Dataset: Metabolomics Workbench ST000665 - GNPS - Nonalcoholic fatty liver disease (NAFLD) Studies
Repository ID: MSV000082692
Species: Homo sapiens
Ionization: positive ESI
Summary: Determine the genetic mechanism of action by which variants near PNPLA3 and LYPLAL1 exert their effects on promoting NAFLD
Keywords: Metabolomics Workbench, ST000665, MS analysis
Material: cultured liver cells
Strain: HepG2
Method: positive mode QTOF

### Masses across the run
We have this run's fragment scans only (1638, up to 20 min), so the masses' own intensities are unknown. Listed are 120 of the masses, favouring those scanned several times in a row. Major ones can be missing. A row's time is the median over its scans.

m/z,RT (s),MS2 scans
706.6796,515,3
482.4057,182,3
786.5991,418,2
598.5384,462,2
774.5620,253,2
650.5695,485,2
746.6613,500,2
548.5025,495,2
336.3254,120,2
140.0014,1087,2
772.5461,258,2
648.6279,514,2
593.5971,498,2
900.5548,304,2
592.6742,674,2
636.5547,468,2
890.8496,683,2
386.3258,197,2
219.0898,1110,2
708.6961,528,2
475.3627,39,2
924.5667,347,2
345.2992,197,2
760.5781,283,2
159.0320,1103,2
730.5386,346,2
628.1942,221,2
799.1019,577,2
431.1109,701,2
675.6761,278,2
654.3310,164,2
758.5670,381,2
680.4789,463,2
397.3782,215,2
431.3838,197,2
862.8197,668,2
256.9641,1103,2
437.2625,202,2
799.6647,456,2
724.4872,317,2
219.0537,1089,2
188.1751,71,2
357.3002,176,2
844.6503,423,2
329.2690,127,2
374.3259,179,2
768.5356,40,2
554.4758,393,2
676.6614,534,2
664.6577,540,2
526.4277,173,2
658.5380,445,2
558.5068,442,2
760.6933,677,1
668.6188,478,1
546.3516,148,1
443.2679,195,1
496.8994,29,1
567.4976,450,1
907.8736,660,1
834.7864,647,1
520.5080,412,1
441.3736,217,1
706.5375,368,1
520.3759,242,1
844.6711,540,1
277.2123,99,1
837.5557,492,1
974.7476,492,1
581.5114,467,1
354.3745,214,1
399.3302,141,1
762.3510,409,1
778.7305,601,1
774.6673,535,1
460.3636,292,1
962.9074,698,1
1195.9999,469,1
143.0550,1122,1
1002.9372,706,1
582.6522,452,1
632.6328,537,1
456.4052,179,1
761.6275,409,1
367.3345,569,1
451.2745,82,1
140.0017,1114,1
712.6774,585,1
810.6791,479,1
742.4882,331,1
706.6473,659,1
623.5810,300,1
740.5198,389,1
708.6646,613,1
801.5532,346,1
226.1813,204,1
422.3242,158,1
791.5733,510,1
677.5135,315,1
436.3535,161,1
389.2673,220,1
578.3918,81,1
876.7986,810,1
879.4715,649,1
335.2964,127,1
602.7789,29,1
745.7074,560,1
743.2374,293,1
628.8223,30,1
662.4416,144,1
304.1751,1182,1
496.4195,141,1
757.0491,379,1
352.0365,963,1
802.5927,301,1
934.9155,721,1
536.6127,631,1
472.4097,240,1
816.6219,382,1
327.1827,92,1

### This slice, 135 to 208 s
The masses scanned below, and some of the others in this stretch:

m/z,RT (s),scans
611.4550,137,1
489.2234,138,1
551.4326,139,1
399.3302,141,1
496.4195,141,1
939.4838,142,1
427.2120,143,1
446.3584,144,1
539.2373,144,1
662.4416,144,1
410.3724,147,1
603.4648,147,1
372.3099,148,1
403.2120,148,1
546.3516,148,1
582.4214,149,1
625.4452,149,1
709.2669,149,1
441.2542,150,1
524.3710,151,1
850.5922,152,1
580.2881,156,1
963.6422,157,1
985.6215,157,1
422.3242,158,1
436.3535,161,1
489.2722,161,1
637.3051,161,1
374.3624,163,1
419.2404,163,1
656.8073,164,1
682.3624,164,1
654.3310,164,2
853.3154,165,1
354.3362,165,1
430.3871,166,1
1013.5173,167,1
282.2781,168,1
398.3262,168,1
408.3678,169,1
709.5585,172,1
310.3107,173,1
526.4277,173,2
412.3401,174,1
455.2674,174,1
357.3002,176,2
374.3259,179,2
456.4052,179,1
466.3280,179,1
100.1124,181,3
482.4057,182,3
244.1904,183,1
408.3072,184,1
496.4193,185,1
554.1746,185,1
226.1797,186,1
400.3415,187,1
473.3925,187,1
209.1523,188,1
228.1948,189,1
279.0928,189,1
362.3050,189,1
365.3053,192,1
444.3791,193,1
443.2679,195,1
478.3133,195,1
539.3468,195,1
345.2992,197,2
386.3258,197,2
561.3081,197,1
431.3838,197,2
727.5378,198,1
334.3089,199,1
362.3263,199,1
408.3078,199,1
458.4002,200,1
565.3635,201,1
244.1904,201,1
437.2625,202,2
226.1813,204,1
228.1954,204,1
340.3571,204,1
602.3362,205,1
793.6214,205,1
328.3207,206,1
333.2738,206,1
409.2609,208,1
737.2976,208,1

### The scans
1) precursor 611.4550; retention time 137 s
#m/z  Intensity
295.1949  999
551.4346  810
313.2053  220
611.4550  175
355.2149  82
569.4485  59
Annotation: Tentative formulas, best first: C32H69O6P2+ 0.22. Neutral losses: C2H4O2 to 551.4346.

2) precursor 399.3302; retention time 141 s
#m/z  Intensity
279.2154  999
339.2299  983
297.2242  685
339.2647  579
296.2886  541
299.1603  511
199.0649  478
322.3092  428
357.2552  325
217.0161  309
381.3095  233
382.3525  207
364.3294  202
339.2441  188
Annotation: No annotation.

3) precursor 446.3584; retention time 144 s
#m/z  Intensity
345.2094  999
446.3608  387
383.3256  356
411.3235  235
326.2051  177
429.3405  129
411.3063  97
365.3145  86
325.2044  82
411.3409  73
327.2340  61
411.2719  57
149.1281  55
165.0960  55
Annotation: Neutral losses: H2O + NH3 to 411.3235. By mass alone: 149.1281 C6H17N2O2+.

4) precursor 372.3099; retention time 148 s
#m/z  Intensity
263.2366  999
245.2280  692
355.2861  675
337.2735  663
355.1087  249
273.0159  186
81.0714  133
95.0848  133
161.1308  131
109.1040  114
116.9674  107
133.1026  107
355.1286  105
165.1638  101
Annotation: Tentative composition C21H42NO4+. Another ion of the same compound would help confirm this. Estimated probability 0.52.
Annotated peaks:
95.0848: C7H11+
165.1638: C12H21+
245.2280: C18H29+
263.2366: C18H31O+
337.2735: C21H37O3+ loss of H2O + NH3
355.2861: C21H39O4+ loss of NH3

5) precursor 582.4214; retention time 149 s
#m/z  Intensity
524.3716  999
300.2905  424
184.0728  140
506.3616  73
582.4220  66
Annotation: No annotation.

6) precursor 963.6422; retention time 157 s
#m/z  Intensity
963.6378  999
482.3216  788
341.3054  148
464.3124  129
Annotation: The ion is C46H97N2O14P2+. Estimated probability 0.95. Likely class: Glycerophospholipids.
Annotated peaks:
341.3054: C21H41O3+
464.3124: C23H47NO6P+
963.6378: C46H97N2O14P2+ (precursor)

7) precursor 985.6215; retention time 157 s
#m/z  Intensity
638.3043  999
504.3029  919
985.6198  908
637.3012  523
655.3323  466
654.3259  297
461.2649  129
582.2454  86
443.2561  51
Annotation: The ion is C46H96N2NaO14P2+. Another ion of the same compound would help confirm this. Estimated probability 0.93.

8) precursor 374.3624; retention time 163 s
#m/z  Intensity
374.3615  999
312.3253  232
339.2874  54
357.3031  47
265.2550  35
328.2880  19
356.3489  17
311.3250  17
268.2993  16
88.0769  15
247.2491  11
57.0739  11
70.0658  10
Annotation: The ion is C22H48NO3+. Estimated probability 0.91.
Annotated peaks:
70.0658: C4H8N+
88.0769: C4H10NO+
268.2993: C18H38N+
312.3253: C20H42NO+ loss of C2H6O2
374.3615: C22H48NO3+ (precursor)

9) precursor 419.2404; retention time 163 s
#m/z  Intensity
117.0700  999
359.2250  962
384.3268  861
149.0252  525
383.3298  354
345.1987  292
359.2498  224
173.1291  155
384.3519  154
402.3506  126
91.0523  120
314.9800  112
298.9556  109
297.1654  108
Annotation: By mass alone: 117.0700 C9H9+.

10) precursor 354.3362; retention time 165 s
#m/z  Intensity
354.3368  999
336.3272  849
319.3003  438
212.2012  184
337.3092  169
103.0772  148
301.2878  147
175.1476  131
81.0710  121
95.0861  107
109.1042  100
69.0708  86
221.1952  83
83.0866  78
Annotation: The ion is C22H44NO2+. Estimated probability 1.00.
Annotated peaks:
69.0708: C5H9+
81.0710: C6H9+
83.0866: C6H11+
95.0861: C7H11+
175.1476: C13H19+
212.2012: C13H26NO+
301.2878: C22H37+ loss of 2 H2O + NH3
319.3003: C22H39O+ loss of H2O + NH3
336.3272: C22H42NO+ loss of H2O
337.3092: C22H41O2+ loss of NH3
354.3368: C22H44NO2+ (precursor)

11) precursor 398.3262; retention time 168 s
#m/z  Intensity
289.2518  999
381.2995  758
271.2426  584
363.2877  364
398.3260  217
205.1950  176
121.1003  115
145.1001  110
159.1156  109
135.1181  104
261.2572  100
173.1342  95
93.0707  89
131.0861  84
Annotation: The ion is C23H44NO4+. Estimated probability 1.00. Likely class: Glycerolipids.
Annotated peaks:
93.0707: C7H9+
121.1003: C9H13+
131.0861: C10H11+
135.1181: C10H15+
205.1950: C15H25+
261.2572: C19H33+
271.2426: C20H31+
289.2518: C20H33O+
363.2877: C23H39O3+ loss of H2O + NH3
381.2995: C23H41O4+ loss of NH3
398.3260: C23H44NO4+ (precursor)

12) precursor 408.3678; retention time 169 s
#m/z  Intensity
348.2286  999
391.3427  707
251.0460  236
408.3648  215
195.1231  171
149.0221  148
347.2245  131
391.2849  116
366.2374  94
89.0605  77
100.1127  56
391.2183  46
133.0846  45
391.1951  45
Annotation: Neutral losses: NH3 to 391.3427. By mass alone: 100.1127 C6H14N+, 89.0605 C4H9O2+.

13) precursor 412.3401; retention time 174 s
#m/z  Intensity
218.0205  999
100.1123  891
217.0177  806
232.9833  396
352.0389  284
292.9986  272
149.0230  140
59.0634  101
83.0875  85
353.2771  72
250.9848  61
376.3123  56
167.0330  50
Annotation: Tentative composition C24H46NO4+. A better scan would help confirm this.

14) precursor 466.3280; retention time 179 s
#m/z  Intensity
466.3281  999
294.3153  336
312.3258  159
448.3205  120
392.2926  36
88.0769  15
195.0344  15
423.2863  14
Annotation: Ion C23H49NO6P+, likely [M+H]+ of C23H48NO6P; structure open. Estimated probability 0.97. Likely class: Glycerophospholipids.
Annotated peaks:
88.0769: C4H10NO+
294.3153: C20H40N+
312.3258: C20H42NO+
392.2926: C20H43NO4P+ loss of C3H6O2
423.2863: C21H44O6P+ loss of C2H5N
448.3205: C23H47NO5P+ loss of H2O
466.3281: C23H49NO6P+ (precursor)

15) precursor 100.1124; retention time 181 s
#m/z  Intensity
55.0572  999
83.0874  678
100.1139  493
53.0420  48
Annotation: The ion is C6H14N+.

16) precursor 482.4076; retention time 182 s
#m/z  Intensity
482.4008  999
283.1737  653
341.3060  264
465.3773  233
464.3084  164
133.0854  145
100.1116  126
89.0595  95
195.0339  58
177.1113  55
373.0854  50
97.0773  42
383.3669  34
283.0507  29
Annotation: By mass alone: 100.1116 C6H14N+, 89.0595 C4H9O2+.

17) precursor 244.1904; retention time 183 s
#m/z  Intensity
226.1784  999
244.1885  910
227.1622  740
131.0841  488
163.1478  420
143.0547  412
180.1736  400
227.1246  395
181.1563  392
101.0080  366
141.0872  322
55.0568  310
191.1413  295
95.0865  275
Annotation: By mass alone: 95.0865 C7H11+.

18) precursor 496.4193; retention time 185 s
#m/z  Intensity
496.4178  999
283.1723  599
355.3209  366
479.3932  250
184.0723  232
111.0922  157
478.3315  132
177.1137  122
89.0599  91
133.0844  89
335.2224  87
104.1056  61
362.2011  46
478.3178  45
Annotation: Neutral losses: NH3 to 479.3932. By mass alone: 111.0922 C6H11N2+, 89.0599 C4H9O2+. Possible markers: 89.0599 (polyethylene glycol unit).

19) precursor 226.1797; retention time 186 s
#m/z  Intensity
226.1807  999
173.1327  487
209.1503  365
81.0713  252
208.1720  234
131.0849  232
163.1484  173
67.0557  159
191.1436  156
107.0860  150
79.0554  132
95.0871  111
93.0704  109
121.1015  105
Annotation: The ion is C13H24NO2+. Estimated probability 1.00.
Annotated peaks:
79.0554: C6H7+
93.0704: C7H9+
107.0860: C8H11+
121.1015: C9H13+
131.0849: C10H11+
163.1484: C12H19+ loss of CH5NO2
173.1327: C13H17+ loss of 2 H2O + NH3
191.1436: C13H19O+ loss of H2O + NH3
226.1807: C13H24NO2+ (precursor)

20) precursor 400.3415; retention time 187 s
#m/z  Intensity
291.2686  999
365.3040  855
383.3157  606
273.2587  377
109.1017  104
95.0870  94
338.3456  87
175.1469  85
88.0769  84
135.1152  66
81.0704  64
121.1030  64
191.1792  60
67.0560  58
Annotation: The ion is C23H46NO4+. Estimated probability 1.00.
Annotated peaks:
81.0704: C6H9+
109.1017: C8H13+
191.1792: C14H23+
273.2587: C20H33+
291.2686: C20H35O+
365.3040: C23H41O3+ loss of H2O + NH3
383.3157: C23H43O4+ loss of NH3

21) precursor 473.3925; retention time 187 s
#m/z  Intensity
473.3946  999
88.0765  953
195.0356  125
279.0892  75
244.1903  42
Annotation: Tentative formulas, best first: C26H53N2O5+ 0.19. By mass alone: 88.0765 C4H10NO+.

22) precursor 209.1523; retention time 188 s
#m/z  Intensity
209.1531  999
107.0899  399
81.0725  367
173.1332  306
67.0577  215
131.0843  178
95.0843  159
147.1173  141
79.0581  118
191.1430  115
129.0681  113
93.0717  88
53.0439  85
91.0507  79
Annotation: Tentative composition C13H21O2+. Another ion of the same compound would help confirm this.

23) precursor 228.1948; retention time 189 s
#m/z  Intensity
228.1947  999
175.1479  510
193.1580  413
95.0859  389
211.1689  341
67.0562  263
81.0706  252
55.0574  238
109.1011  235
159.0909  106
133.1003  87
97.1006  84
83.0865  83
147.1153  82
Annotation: The ion is C13H26NO2+. Estimated probability 1.00. Likely class: Fatty Acyls.
Annotated peaks:
81.0706: C6H9+
83.0865: C6H11+
95.0859: C7H11+
97.1006: C7H13+
109.1011: C8H13+
133.1003: C10H13+
175.1479: C13H19+ loss of 2 H2O + NH3
193.1580: C13H21O+ loss of H2O + NH3
211.1689: C13H23O2+ loss of NH3
228.1947: C13H26NO2+ (precursor)

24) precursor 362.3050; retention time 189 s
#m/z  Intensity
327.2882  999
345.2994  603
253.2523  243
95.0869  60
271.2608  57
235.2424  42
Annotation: Tentative composition C23H40NO2+. The call may need more than this one scan.

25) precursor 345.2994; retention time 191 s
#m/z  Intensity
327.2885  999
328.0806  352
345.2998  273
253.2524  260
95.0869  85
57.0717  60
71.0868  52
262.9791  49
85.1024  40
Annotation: A weak lead: MG 17:0, C20H40O4, [M+H]+. A better scan would help confirm this. Estimated probability 0.68.
Annotated peaks:
71.0868: C5H11+
85.1024: C6H13+
253.2524: C17H33O+ loss of C3H8O3
327.2885: C20H39O3+ loss of H2O
345.2998: C20H41O4+ (precursor)

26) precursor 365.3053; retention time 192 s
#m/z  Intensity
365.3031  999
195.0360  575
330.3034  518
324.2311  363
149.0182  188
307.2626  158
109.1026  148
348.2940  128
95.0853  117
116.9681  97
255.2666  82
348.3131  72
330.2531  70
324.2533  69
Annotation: By mass alone: 95.0853 C7H11+.

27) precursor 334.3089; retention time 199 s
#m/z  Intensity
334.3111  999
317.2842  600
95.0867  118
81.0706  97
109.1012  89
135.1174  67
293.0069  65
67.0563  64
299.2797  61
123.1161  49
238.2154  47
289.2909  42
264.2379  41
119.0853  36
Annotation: The ion is C22H40NO+. Estimated probability 0.99.
Annotated peaks:
81.0706: C6H9+
95.0867: C7H11+
109.1012: C8H13+
119.0853: C9H11+
123.1161: C9H15+
135.1174: C10H15+
238.2154: C15H28NO+ loss of C7H12
289.2909: C21H37+ loss of CH3NO
317.2842: C22H37O+ loss of NH3
334.3111: C22H40NO+ (precursor)

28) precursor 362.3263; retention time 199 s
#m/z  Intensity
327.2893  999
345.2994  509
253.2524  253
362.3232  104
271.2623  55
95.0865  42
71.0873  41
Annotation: Comes out with scan 25, and the two masses fit one molecule, C20H40O4, as [M+H]+ there and [M+NH4]+ here. Probably MG 17:0, C20H40O4, as [M+NH4]+. Estimated probability 0.83.
Annotated peaks:
95.0865: C7H11+
253.2524: C17H33O+
271.2623: C17H35O2+ loss of C3H9NO2
327.2893: C20H39O3+ loss of H2O + NH3
345.2994: C20H41O4+ loss of NH3
362.3232: C20H44NO4+ (precursor)

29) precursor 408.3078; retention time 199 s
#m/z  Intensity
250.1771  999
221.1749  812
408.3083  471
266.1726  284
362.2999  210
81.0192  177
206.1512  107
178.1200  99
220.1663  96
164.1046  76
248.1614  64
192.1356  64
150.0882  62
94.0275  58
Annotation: Tentative formulas, best first: C22H43NNaO4+ 0.08.

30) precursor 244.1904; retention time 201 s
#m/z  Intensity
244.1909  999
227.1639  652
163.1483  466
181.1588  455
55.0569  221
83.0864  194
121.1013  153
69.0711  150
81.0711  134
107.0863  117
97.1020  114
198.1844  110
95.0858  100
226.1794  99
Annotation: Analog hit: Brassylic acid | O=C(O)CCCCCCCCCCCC(=O)O | [M+H]+ | delta -0.9840 | +HN -O. 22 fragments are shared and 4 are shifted. That gives C13H25NO3 ([M+H]+). The scaffold is a hypothesis.
Annotated peaks:
81.0711: C6H9+
83.0864: C6H11+
95.0858: C7H11+
97.1020: C7H13+
107.0863: C8H11+
121.1013: C9H13+
163.1483: C12H19+
181.1588: C12H21O+ loss of CH5NO2
198.1844: C12H24NO+ loss of CH2O2
226.1794: C13H24NO2+ loss of H2O
227.1639: C13H23O3+ loss of NH3
244.1909: C13H26NO3+ (precursor)

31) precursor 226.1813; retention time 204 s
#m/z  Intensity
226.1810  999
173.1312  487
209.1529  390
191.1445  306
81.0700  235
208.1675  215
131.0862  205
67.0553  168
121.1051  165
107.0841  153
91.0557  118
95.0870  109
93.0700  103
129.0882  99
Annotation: Elutes with scan 30, and the two masses fit one molecule, C13H25NO3, as [M+H]+ there and [M+H-H2O]+ here. That would make the ion C13H24NO2+.

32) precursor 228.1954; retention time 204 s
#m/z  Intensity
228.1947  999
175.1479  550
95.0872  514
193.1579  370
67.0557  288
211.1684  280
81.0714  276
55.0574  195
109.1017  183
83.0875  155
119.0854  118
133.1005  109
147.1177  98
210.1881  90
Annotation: The ion is C13H26NO2+.

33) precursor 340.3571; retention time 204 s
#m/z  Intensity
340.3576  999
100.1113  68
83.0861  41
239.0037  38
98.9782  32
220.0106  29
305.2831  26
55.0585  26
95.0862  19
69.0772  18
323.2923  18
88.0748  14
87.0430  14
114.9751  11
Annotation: By mass alone: 100.1113 C6H14N+, 95.0862 C7H11+, 88.0748 C4H10NO+, 87.0430 C4H7O2+, 83.0861 C6H11+.

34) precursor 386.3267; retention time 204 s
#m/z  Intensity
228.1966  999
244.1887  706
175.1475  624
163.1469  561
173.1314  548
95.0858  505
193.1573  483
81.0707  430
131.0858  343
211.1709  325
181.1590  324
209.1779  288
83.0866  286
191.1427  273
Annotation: By mass alone: 131.0858 C10H11+, 95.0858 C7H11+, 83.0866 C6H11+, 81.0707 C6H9+.

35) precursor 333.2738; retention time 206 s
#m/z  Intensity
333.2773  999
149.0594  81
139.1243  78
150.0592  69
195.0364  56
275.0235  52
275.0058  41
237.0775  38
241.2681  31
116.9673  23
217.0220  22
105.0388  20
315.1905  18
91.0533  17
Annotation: Tentative composition C20H38NaO2+. Another ion of the same compound would help confirm this.

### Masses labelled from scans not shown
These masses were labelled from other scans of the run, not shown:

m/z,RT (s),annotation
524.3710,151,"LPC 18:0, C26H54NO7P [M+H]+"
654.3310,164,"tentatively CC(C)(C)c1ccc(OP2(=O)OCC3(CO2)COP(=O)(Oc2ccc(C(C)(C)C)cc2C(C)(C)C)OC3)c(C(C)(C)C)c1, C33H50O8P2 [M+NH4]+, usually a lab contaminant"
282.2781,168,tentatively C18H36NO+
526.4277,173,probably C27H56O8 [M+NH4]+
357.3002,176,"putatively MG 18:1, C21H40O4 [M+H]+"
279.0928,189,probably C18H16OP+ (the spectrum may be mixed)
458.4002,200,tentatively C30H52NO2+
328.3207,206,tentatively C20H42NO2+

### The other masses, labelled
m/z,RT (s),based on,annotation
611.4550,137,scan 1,unknown
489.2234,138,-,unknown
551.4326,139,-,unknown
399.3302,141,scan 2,unknown
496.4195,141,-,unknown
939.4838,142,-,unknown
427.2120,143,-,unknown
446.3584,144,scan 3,unknown
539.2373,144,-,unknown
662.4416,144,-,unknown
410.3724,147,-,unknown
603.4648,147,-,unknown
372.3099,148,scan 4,tentatively C21H42NO4+
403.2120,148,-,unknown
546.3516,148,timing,probably [M+Na]+ of the molecule that gives 524.3710 (LPC 18:0)
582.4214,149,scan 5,unknown
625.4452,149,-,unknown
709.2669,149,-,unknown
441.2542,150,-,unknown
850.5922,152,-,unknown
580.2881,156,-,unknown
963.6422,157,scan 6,C46H97N2O14P2+
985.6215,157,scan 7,probably C46H96N2NaO14P2+
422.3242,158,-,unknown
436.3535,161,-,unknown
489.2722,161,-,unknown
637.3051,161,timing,"probably [M+H]+ of the molecule that gives 654.3310 (C33H50O8P2), usually a lab contaminant"
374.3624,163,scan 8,C22H48NO3+
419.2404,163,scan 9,unknown
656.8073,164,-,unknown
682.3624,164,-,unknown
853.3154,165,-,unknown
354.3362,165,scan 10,C22H44NO2+
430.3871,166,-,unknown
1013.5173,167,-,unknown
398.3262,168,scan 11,C23H44NO4+
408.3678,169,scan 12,unknown
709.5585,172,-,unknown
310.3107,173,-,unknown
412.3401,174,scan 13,tentatively C24H46NO4+
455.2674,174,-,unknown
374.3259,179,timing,probably [M+NH4]+ of the molecule that gives 357.3002 (putatively MG 18:1)
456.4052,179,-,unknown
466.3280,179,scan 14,probably C23H48NO6P [M+H]+
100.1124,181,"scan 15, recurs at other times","probably C6H14N+ (perhaps background, or a peak's tail)"
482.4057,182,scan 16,unknown
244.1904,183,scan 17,unknown
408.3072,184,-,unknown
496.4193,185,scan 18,unknown
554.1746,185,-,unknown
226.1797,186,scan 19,C13H24NO2+
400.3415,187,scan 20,C23H46NO4+
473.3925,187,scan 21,unknown
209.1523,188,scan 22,tentatively C13H21O2+
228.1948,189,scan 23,C13H26NO2+
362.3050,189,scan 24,tentatively C23H40NO2+
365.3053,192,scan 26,unknown
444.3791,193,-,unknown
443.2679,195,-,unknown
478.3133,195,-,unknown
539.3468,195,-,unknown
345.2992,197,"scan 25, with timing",probably [M+H]+ of the molecule that gives 362.3263 (likely MG 17:0)
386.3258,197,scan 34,unknown
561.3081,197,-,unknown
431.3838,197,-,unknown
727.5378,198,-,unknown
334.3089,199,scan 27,C22H40NO+
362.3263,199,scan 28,"likely MG 17:0, C20H40O4 [M+NH4]+"
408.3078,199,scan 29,unknown
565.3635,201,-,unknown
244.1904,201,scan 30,probably C13H25NO3 [M+H]+
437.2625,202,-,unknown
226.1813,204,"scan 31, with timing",probably [M+H-H2O]+ of the molecule that gives 244.1904 (C13H25NO3)
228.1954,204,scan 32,probably C13H26NO2+
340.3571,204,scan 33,unknown
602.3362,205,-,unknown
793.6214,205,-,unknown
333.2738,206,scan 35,tentatively C20H38NaO2+
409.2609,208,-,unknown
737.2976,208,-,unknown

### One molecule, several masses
- At 151 s, 2 masses probably come from one molecule, LPC 18:0 (C26H54NO7P): 524.3710 [M+H]+ and 546.3516 [M+Na]+.
- At 164 s, 2 masses probably come from one molecule, tentatively CC(C)(C)c1ccc(OP2(=O)OCC3(CO2)COP(=O)(Oc2ccc(C(C)(C)C)cc2C(C)(C)C)OC3)c(C(C)(C)C)c1 (C33H50O8P2), usually a lab contaminant: 654.3310 [M+NH4]+ and 637.3051 [M+H]+.
- At 176 s, 2 masses probably come from one molecule, putatively MG 18:1 (C21H40O4): 357.3002 [M+H]+ and 374.3259 [M+NH4]+.
- At 199 s, 2 masses probably come from one molecule, likely MG 17:0 (C20H40O4): 362.3263 [M+NH4]+ and 345.2992 [M+H]+.
- At 201 s, 2 masses probably come from one molecule, C13H25NO3: 244.1904 [M+H]+ and 226.1813 [M+H-H2O]+.